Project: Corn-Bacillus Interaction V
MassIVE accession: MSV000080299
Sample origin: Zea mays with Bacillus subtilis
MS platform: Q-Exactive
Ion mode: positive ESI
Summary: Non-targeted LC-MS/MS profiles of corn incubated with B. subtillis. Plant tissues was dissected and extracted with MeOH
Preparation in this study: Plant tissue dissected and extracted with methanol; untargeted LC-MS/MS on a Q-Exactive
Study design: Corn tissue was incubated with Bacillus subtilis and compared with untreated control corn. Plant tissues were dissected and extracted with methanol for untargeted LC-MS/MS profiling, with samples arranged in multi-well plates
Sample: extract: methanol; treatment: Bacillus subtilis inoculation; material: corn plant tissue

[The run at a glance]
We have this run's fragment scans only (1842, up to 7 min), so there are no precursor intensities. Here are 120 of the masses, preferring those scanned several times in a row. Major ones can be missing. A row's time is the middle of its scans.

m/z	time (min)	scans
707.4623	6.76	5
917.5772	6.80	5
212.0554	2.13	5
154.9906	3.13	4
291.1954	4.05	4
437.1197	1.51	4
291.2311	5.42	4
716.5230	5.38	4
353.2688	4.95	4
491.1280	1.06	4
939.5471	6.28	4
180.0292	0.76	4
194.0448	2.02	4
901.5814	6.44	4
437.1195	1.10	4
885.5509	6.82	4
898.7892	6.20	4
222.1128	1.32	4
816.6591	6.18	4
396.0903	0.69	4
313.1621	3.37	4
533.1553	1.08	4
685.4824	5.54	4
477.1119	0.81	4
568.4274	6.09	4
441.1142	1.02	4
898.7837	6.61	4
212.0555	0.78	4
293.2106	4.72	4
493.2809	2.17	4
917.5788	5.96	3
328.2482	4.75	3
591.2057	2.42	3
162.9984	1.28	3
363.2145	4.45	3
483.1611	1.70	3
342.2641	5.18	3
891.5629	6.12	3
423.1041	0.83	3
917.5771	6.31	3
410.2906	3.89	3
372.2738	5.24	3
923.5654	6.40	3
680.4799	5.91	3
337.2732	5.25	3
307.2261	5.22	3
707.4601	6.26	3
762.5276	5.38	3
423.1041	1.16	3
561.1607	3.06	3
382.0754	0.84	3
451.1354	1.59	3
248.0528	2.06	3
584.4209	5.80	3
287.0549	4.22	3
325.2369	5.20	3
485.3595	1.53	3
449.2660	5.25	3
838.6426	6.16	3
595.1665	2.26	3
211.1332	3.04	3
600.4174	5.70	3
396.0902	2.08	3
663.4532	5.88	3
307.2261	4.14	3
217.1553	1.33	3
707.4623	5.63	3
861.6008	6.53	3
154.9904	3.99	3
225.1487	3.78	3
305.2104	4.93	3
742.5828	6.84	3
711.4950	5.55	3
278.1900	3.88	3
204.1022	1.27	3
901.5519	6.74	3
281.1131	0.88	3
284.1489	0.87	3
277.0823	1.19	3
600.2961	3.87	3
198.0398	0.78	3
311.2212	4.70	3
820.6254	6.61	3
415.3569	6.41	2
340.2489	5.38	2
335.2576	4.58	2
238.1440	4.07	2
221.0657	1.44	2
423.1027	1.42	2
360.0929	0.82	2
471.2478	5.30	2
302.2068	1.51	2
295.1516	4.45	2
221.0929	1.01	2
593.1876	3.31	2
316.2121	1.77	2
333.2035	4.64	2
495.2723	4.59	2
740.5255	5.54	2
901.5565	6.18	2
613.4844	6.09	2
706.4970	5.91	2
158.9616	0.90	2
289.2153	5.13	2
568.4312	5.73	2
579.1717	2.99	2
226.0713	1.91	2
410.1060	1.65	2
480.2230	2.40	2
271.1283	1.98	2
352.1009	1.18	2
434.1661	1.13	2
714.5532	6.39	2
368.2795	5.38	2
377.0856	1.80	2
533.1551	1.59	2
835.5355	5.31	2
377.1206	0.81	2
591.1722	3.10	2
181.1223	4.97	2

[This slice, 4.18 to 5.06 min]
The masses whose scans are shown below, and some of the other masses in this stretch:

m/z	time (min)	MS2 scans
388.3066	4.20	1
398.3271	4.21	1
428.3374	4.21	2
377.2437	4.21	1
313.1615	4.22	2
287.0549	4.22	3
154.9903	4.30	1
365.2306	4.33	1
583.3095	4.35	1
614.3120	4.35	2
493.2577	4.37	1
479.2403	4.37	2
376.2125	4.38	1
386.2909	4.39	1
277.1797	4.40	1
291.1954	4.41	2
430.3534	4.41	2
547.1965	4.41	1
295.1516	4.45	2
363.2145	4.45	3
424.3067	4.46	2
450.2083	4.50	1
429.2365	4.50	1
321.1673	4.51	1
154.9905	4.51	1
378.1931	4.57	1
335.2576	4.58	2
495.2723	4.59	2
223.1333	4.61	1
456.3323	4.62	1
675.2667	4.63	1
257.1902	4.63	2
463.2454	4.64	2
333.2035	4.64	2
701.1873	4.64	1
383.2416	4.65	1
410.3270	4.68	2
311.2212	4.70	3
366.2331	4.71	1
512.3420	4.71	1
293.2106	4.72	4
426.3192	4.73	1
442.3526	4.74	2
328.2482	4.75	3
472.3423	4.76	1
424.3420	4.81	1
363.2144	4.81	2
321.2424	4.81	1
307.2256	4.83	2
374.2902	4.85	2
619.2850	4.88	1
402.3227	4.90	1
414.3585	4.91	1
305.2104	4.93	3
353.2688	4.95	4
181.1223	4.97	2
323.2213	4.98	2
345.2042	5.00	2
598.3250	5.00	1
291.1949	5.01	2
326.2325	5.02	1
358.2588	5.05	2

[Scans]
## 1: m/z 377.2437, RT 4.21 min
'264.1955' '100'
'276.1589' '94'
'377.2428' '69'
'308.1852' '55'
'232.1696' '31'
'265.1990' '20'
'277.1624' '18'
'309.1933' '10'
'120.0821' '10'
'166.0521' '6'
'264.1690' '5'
Ion formula probably C21H33N2O4+.
Annotated peaks:
  m/z 377.2428 precursor
  m/z 308.1852 C17H26NO4+ loss of C4H7N
  m/z 276.1589 C16H22NO3+
  m/z 264.1955 C16H26NO2+
  m/z 232.1696 C15H22NO+

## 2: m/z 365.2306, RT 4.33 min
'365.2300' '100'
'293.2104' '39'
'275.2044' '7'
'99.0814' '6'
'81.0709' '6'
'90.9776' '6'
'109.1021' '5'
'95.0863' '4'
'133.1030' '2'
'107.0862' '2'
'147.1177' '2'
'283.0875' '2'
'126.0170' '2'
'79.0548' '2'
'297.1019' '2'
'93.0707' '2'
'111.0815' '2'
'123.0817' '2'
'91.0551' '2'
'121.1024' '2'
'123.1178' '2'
Low-mass fragments fit 147.1177 C11H15+, 109.1021 C8H13+, 107.0862 C8H11+, 99.0814 C6H11O+, 95.0863 C7H11+, 81.0709 C6H9+. Ranked ion formulas (unconfirmed): C21H33O5+, score 0.18. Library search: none.

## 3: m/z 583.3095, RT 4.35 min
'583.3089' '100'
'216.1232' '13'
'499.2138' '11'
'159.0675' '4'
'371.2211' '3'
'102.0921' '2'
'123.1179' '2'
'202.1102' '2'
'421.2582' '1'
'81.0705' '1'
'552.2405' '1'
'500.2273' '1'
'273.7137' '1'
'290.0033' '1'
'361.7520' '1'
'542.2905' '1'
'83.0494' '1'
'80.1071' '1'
Ion formula probably C28H48NaO11+. Another ion of the same compound would help confirm this.

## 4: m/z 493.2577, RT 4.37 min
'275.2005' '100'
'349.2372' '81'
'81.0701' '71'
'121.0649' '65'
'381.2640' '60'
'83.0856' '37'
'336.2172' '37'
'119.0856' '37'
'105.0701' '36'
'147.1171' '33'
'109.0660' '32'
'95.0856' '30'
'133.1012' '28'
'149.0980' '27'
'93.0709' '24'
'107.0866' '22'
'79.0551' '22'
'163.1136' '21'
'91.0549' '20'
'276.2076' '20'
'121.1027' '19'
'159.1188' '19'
Low-mass fragments fit 147.1171 C11H15+, 133.1012 C10H13+, 119.0856 C9H11+, 107.0866 C8H11+, 105.0701 C8H9+, 95.0856 C7H11+, 93.0709 C7H9+, 91.0549 C7H7+, 83.0856 C6H11+, 81.0701 C6H9+, 79.0551 C6H7+. Formula: undetermined. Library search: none.

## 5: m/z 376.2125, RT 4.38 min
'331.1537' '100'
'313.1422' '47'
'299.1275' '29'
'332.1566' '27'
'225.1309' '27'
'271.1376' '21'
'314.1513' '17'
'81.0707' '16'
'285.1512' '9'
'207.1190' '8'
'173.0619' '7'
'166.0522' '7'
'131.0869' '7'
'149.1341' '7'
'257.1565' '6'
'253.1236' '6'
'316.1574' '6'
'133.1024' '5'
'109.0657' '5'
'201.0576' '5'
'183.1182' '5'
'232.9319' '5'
Ion formula probably C21H30NO5+. A better scan would help confirm this.
Annotated peaks:
  m/z 331.1537 C19H23O5+ loss of C2H7N
  m/z 314.1513 C19H22O4+•
  m/z 313.1422 C19H21O4+
  m/z 299.1275 C18H19O4+
  m/z 109.0657 C7H9O+
  m/z 81.0707 C6H9+

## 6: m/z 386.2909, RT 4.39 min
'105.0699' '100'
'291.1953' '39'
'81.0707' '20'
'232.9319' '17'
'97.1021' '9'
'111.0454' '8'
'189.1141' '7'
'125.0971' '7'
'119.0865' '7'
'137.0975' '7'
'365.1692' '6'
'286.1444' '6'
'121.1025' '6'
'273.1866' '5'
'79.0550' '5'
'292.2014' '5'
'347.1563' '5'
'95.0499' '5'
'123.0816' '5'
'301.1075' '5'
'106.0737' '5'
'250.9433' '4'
Ranked ion formulas (unconfirmed): C21H40NO5+, score 0.57. If C21H40NO5+: assigned ions: 291.1953 C18H27O3+, 273.1866 C18H25O2+, 125.0971 C8H13O+, 119.0865 C9H11+, 105.0699 C8H9+, 97.1021 C7H13+, 95.0499 C6H7O+, 81.0707 C6H9+, 79.0550 C6H7+. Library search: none.

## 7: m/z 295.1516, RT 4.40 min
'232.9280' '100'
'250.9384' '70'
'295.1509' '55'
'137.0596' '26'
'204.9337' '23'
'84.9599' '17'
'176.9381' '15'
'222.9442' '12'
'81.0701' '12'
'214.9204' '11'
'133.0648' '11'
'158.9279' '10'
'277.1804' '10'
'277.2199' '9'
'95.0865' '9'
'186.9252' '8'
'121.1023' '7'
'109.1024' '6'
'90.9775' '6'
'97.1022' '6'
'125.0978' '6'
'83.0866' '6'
Ion formula probably C14H24NaO5+. A better scan would help confirm this. Much of the strong signal is not assigned to this ion.

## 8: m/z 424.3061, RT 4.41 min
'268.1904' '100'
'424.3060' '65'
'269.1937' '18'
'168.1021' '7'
Ranked ion formulas (unconfirmed): C24H42NO5+, score 0.80. If C24H42NO5+: assigned ions: 268.1904 C15H26NO3+, 168.1021 C9H14NO2+. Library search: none.

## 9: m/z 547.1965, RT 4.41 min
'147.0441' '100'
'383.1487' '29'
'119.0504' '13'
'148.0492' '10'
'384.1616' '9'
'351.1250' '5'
Likely formula C31H30O9 ([M+H]+, ion C31H31O9+).
Annotated peaks:
  m/z 383.1487 C22H23O6+
  m/z 351.1250 C21H19O5+
  m/z 147.0441 C9H7O2+

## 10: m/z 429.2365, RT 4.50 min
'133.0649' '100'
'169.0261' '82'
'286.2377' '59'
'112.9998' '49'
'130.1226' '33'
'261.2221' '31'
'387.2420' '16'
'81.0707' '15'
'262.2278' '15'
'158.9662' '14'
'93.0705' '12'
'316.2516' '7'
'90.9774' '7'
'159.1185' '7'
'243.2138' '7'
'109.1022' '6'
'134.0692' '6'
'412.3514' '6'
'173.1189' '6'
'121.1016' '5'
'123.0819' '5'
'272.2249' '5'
Low-mass fragments fit 121.1016 C9H13+, 109.1022 C8H13+, 93.0705 C7H9+, 81.0707 C6H9+. Formula: undetermined. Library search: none.

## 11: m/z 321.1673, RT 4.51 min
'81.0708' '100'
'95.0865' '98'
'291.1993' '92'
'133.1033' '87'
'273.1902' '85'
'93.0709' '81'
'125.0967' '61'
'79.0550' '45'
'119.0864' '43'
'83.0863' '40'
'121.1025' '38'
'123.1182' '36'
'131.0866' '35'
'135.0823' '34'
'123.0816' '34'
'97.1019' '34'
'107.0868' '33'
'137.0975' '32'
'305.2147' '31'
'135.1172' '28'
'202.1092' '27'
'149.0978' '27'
Low-mass fragments fit 135.1172 C10H15+, 131.0866 C10H11+, 125.0967 C8H13O+, 119.0864 C9H11+, 97.1019 C7H13+, 95.0865 C7H11+, 93.0709 C7H9+, 83.0863 C6H11+, 81.0708 C6H9+, 79.0550 C6H7+. Formula: undetermined. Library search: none.

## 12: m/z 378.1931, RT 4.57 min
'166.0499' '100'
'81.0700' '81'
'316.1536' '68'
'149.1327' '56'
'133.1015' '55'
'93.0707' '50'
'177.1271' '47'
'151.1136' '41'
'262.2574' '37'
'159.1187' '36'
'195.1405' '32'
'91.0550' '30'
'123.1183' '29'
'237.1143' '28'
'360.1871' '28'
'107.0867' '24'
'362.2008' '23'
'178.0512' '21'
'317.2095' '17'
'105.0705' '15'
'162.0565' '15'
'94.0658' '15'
Low-mass fragments fit 149.1327 C11H17+, 133.1015 C10H13+, 105.0705 C8H9+, 94.0658 C6H8N+, 93.0707 C7H9+, 91.0550 C7H7+, 81.0700 C6H9+. Formula: undetermined. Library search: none.

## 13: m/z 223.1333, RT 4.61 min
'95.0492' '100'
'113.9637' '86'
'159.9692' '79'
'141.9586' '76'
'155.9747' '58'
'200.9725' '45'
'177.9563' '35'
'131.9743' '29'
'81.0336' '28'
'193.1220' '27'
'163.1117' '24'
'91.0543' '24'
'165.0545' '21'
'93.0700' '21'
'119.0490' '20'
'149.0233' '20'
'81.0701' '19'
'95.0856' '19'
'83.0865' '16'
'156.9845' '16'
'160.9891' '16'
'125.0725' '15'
Ion formula C13H19O3+; adduct and structure open. Possibly formed in the source. Much of the strong signal is not assigned to this ion.

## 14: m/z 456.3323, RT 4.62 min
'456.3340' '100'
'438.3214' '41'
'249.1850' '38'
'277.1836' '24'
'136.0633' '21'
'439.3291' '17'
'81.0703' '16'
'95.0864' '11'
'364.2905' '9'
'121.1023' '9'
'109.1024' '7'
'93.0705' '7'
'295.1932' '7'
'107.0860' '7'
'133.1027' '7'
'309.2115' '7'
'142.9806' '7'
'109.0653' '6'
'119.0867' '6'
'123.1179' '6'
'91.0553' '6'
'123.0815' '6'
Losses from the precursor: H2O to 438.3214. Low-mass fragments fit 123.0815 C8H11O+, 109.0653 C7H9O+, 107.0860 C8H11+, 95.0864 C7H11+, 93.0705 C7H9+, 91.0553 C7H7+, 81.0703 C6H9+. Formula: undetermined. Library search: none.

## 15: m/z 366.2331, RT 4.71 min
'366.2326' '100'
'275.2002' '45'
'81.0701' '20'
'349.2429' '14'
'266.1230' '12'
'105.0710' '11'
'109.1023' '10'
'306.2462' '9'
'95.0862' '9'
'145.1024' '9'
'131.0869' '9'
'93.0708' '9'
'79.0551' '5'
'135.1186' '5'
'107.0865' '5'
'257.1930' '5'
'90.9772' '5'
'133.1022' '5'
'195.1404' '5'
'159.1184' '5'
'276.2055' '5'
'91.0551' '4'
Low-mass fragments fit 133.1022 C10H13+, 107.0865 C8H11+, 95.0862 C7H11+, 93.0708 C7H9+, 91.0551 C7H7+, 81.0701 C6H9+, 79.0551 C6H7+. Formula: undetermined. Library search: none.

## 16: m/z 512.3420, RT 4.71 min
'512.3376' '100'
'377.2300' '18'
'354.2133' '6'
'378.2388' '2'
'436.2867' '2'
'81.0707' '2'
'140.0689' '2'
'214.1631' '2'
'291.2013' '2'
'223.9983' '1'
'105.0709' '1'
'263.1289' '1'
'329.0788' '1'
Low-mass fragments fit 105.0709 C8H9+, 81.0707 C6H9+. Formula: undetermined. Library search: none.

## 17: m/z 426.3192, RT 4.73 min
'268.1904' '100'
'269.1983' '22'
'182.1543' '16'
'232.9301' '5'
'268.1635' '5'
Ranked ion formulas (unconfirmed): C24H44NO5+, score 0.26. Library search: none.

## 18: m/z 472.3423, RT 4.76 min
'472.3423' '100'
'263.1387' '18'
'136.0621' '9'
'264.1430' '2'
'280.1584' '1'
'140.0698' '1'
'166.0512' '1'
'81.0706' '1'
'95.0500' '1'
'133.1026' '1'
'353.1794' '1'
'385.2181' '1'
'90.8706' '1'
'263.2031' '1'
Low-mass fragments fit 95.0500 C6H7O+, 81.0706 C6H9+. Formula: undetermined. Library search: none.

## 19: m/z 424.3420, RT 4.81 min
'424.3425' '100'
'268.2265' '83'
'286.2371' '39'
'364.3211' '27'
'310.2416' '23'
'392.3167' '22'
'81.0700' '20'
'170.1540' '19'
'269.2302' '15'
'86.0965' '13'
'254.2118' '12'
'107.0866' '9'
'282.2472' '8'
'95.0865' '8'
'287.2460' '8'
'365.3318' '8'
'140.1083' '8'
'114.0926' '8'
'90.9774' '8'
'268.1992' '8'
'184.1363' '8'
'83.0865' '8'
Ion formula C25H46NO4+; adduct and structure open.
Annotated peaks:
  m/z 424.3425 precursor
  m/z 392.3167 C24H42NO3+ loss of CH4O
  m/z 364.3211 C23H42NO2+ loss of C2H4O2
  m/z 286.2371 C16H32NO3+
  m/z 268.2265 C16H30NO2+
  m/z 254.2118 C15H28NO2+
  m/z 170.1540 C10H20NO+
  m/z 95.0865 C7H11+
  m/z 86.0965 C5H12N+
  m/z 83.0865 C6H11+
  m/z 81.0700 C6H9+

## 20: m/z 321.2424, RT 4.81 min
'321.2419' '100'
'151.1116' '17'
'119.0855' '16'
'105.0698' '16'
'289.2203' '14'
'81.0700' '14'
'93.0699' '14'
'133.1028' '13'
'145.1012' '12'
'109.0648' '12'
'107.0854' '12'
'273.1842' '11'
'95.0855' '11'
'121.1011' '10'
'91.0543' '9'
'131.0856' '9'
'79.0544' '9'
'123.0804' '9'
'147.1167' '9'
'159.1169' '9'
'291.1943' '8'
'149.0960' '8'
Ion formula C20H33O3+; adduct and structure open.
Annotated peaks:
  m/z 321.2419 precursor
  m/z 291.1943 C18H27O3+ loss of C2H6
  m/z 273.1842 C18H25O2+
  m/z 159.1169 C12H15+
  m/z 151.1116 C10H15O+
  m/z 149.0960 C10H13O+
  m/z 147.1167 C11H15+
  m/z 145.1012 C11H13+
  m/z 131.0856 C10H11+
  m/z 123.0804 C8H11O+
  m/z 121.1011 C9H13+
  m/z 119.0855 C9H11+
  m/z 109.0648 C7H9O+
  m/z 107.0854 C8H11+
  m/z 105.0698 C8H9+
  m/z 95.0855 C7H11+
  m/z 93.0699 C7H9+
  m/z 91.0543 C7H7+
  m/z 81.0700 C6H9+
  m/z 79.0544 C6H7+

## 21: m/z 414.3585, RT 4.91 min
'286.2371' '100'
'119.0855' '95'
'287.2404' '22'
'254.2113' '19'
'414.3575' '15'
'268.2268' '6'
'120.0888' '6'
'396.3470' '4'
Ion formula probably C24H48NO4+.
Annotated peaks:
  m/z 414.3575 precursor
  m/z 396.3470 C24H46NO3+ loss of H2O
  m/z 286.2371 C16H32NO3+
  m/z 268.2268 C16H30NO2+
  m/z 254.2113 C15H28NO2+
  m/z 119.0855 C9H11+

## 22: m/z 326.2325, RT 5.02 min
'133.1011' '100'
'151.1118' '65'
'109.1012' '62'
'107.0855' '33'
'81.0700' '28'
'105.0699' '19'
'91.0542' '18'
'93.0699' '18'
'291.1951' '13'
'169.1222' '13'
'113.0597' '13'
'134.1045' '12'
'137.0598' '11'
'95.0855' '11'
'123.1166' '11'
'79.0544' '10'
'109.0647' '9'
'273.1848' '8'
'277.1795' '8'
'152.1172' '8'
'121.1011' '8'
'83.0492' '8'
Likely formula C18H28O4 ([M+NH4]+, ion C18H32NO4+).
Annotated peaks:
  m/z 291.1951 C18H27O3+ loss of H2O + NH3
  m/z 277.1795 C17H25O3+
  m/z 273.1848 C18H25O2+ loss of 2 H2O + NH3
  m/z 169.1222 C10H17O2+
  m/z 151.1118 C10H15O+
  m/z 137.0598 C8H9O2+
  m/z 133.1011 C10H13+
  m/z 123.1166 C9H15+
  m/z 121.1011 C9H13+
  m/z 113.0597 C6H9O2+
  m/z 109.1012 C8H13+
  m/z 109.0647 C7H9O+
  m/z 107.0855 C8H11+
  m/z 105.0699 C8H9+
  m/z 95.0855 C7H11+
  m/z 93.0699 C7H9+
  m/z 91.0542 C7H7+
  m/z 83.0492 C5H7O+
  m/z 81.0700 C6H9+
  m/z 79.0544 C6H7+

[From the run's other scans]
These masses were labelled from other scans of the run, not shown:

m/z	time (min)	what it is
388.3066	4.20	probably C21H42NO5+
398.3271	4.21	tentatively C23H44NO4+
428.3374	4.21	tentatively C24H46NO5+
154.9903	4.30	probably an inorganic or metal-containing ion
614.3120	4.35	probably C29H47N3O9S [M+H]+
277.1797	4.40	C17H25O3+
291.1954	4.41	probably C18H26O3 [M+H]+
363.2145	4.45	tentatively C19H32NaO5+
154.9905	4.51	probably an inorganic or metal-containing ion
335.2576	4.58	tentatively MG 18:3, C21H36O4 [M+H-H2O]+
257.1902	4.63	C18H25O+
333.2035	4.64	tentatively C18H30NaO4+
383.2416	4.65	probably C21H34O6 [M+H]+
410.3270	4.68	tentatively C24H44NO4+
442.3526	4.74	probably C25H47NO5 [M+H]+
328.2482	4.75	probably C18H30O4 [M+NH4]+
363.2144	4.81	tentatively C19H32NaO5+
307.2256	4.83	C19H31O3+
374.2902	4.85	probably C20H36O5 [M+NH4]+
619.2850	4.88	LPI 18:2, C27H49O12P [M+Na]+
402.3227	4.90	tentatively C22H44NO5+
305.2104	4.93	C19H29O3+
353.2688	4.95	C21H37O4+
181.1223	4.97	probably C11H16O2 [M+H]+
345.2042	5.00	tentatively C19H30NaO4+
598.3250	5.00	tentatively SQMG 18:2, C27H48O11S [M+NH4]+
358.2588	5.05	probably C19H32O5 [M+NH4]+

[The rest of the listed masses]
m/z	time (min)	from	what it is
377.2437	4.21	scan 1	tentatively C21H33N2O4+
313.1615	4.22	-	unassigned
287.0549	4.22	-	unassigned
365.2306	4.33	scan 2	unassigned
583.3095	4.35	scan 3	tentatively C28H48NaO11+
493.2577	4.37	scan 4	unassigned
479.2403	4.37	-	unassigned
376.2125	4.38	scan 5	tentatively C21H30NO5+
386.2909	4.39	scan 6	unassigned
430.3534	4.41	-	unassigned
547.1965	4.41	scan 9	probably C31H30O9 [M+H]+
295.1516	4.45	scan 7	tentatively C14H24NaO5+ (the spectrum may be mixed)
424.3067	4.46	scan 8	unassigned
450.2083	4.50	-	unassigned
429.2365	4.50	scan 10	unassigned
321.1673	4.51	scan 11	unassigned
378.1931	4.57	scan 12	unassigned
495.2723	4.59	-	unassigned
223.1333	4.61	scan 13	probably C13H19O3+ (the spectrum may be mixed)
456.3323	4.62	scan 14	unassigned
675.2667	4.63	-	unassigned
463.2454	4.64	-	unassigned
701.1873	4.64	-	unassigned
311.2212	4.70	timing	probably [M+H]+ of the molecule that gives 328.2482 (C18H30O4)
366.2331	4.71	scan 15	unassigned
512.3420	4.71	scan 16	unassigned
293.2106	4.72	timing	probably [M+H-H2O]+ of the molecule that gives 328.2482 (C18H30O4)
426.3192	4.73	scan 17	unassigned
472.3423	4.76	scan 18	unassigned
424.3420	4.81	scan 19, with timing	probably [M+H-H2O]+ of the molecule that gives 442.3526 (C25H47NO5)
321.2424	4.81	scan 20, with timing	probably [M+H-2H2O]+ of the molecule that gives 374.2902 (C20H36O5)
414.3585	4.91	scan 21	tentatively C24H48NO4+
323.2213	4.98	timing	probably [M+H-H2O]+ of the molecule that gives 358.2588 (C19H32O5)
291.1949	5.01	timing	probably [M+H-H2O]+ of the molecule that gives 326.2325 (C18H28O4)
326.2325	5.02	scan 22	probably C18H28O4 [M+NH4]+

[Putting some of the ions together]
- At 4.74 min, 2 masses probably come from one molecule, C25H47NO5: 442.3526 [M+H]+ and 424.3420 [M+H-H2O]+.
- At 4.75 min, 3 masses probably come from one molecule, C18H30O4: 328.2482 [M+NH4]+, 311.2212 [M+H]+ and 293.2106 [M+H-H2O]+.
- At 4.85 min, 2 masses probably come from one molecule, C20H36O5: 374.2902 [M+NH4]+ and 321.2424 [M+H-2H2O]+.
- At 5.02 min, 2 masses probably come from one molecule, C18H28O4: 326.2325 [M+NH4]+ and 291.1949 [M+H-H2O]+.
- At 5.05 min, 2 masses probably come from one molecule, C19H32O5: 358.2588 [M+NH4]+ and 323.2213 [M+H-H2O]+.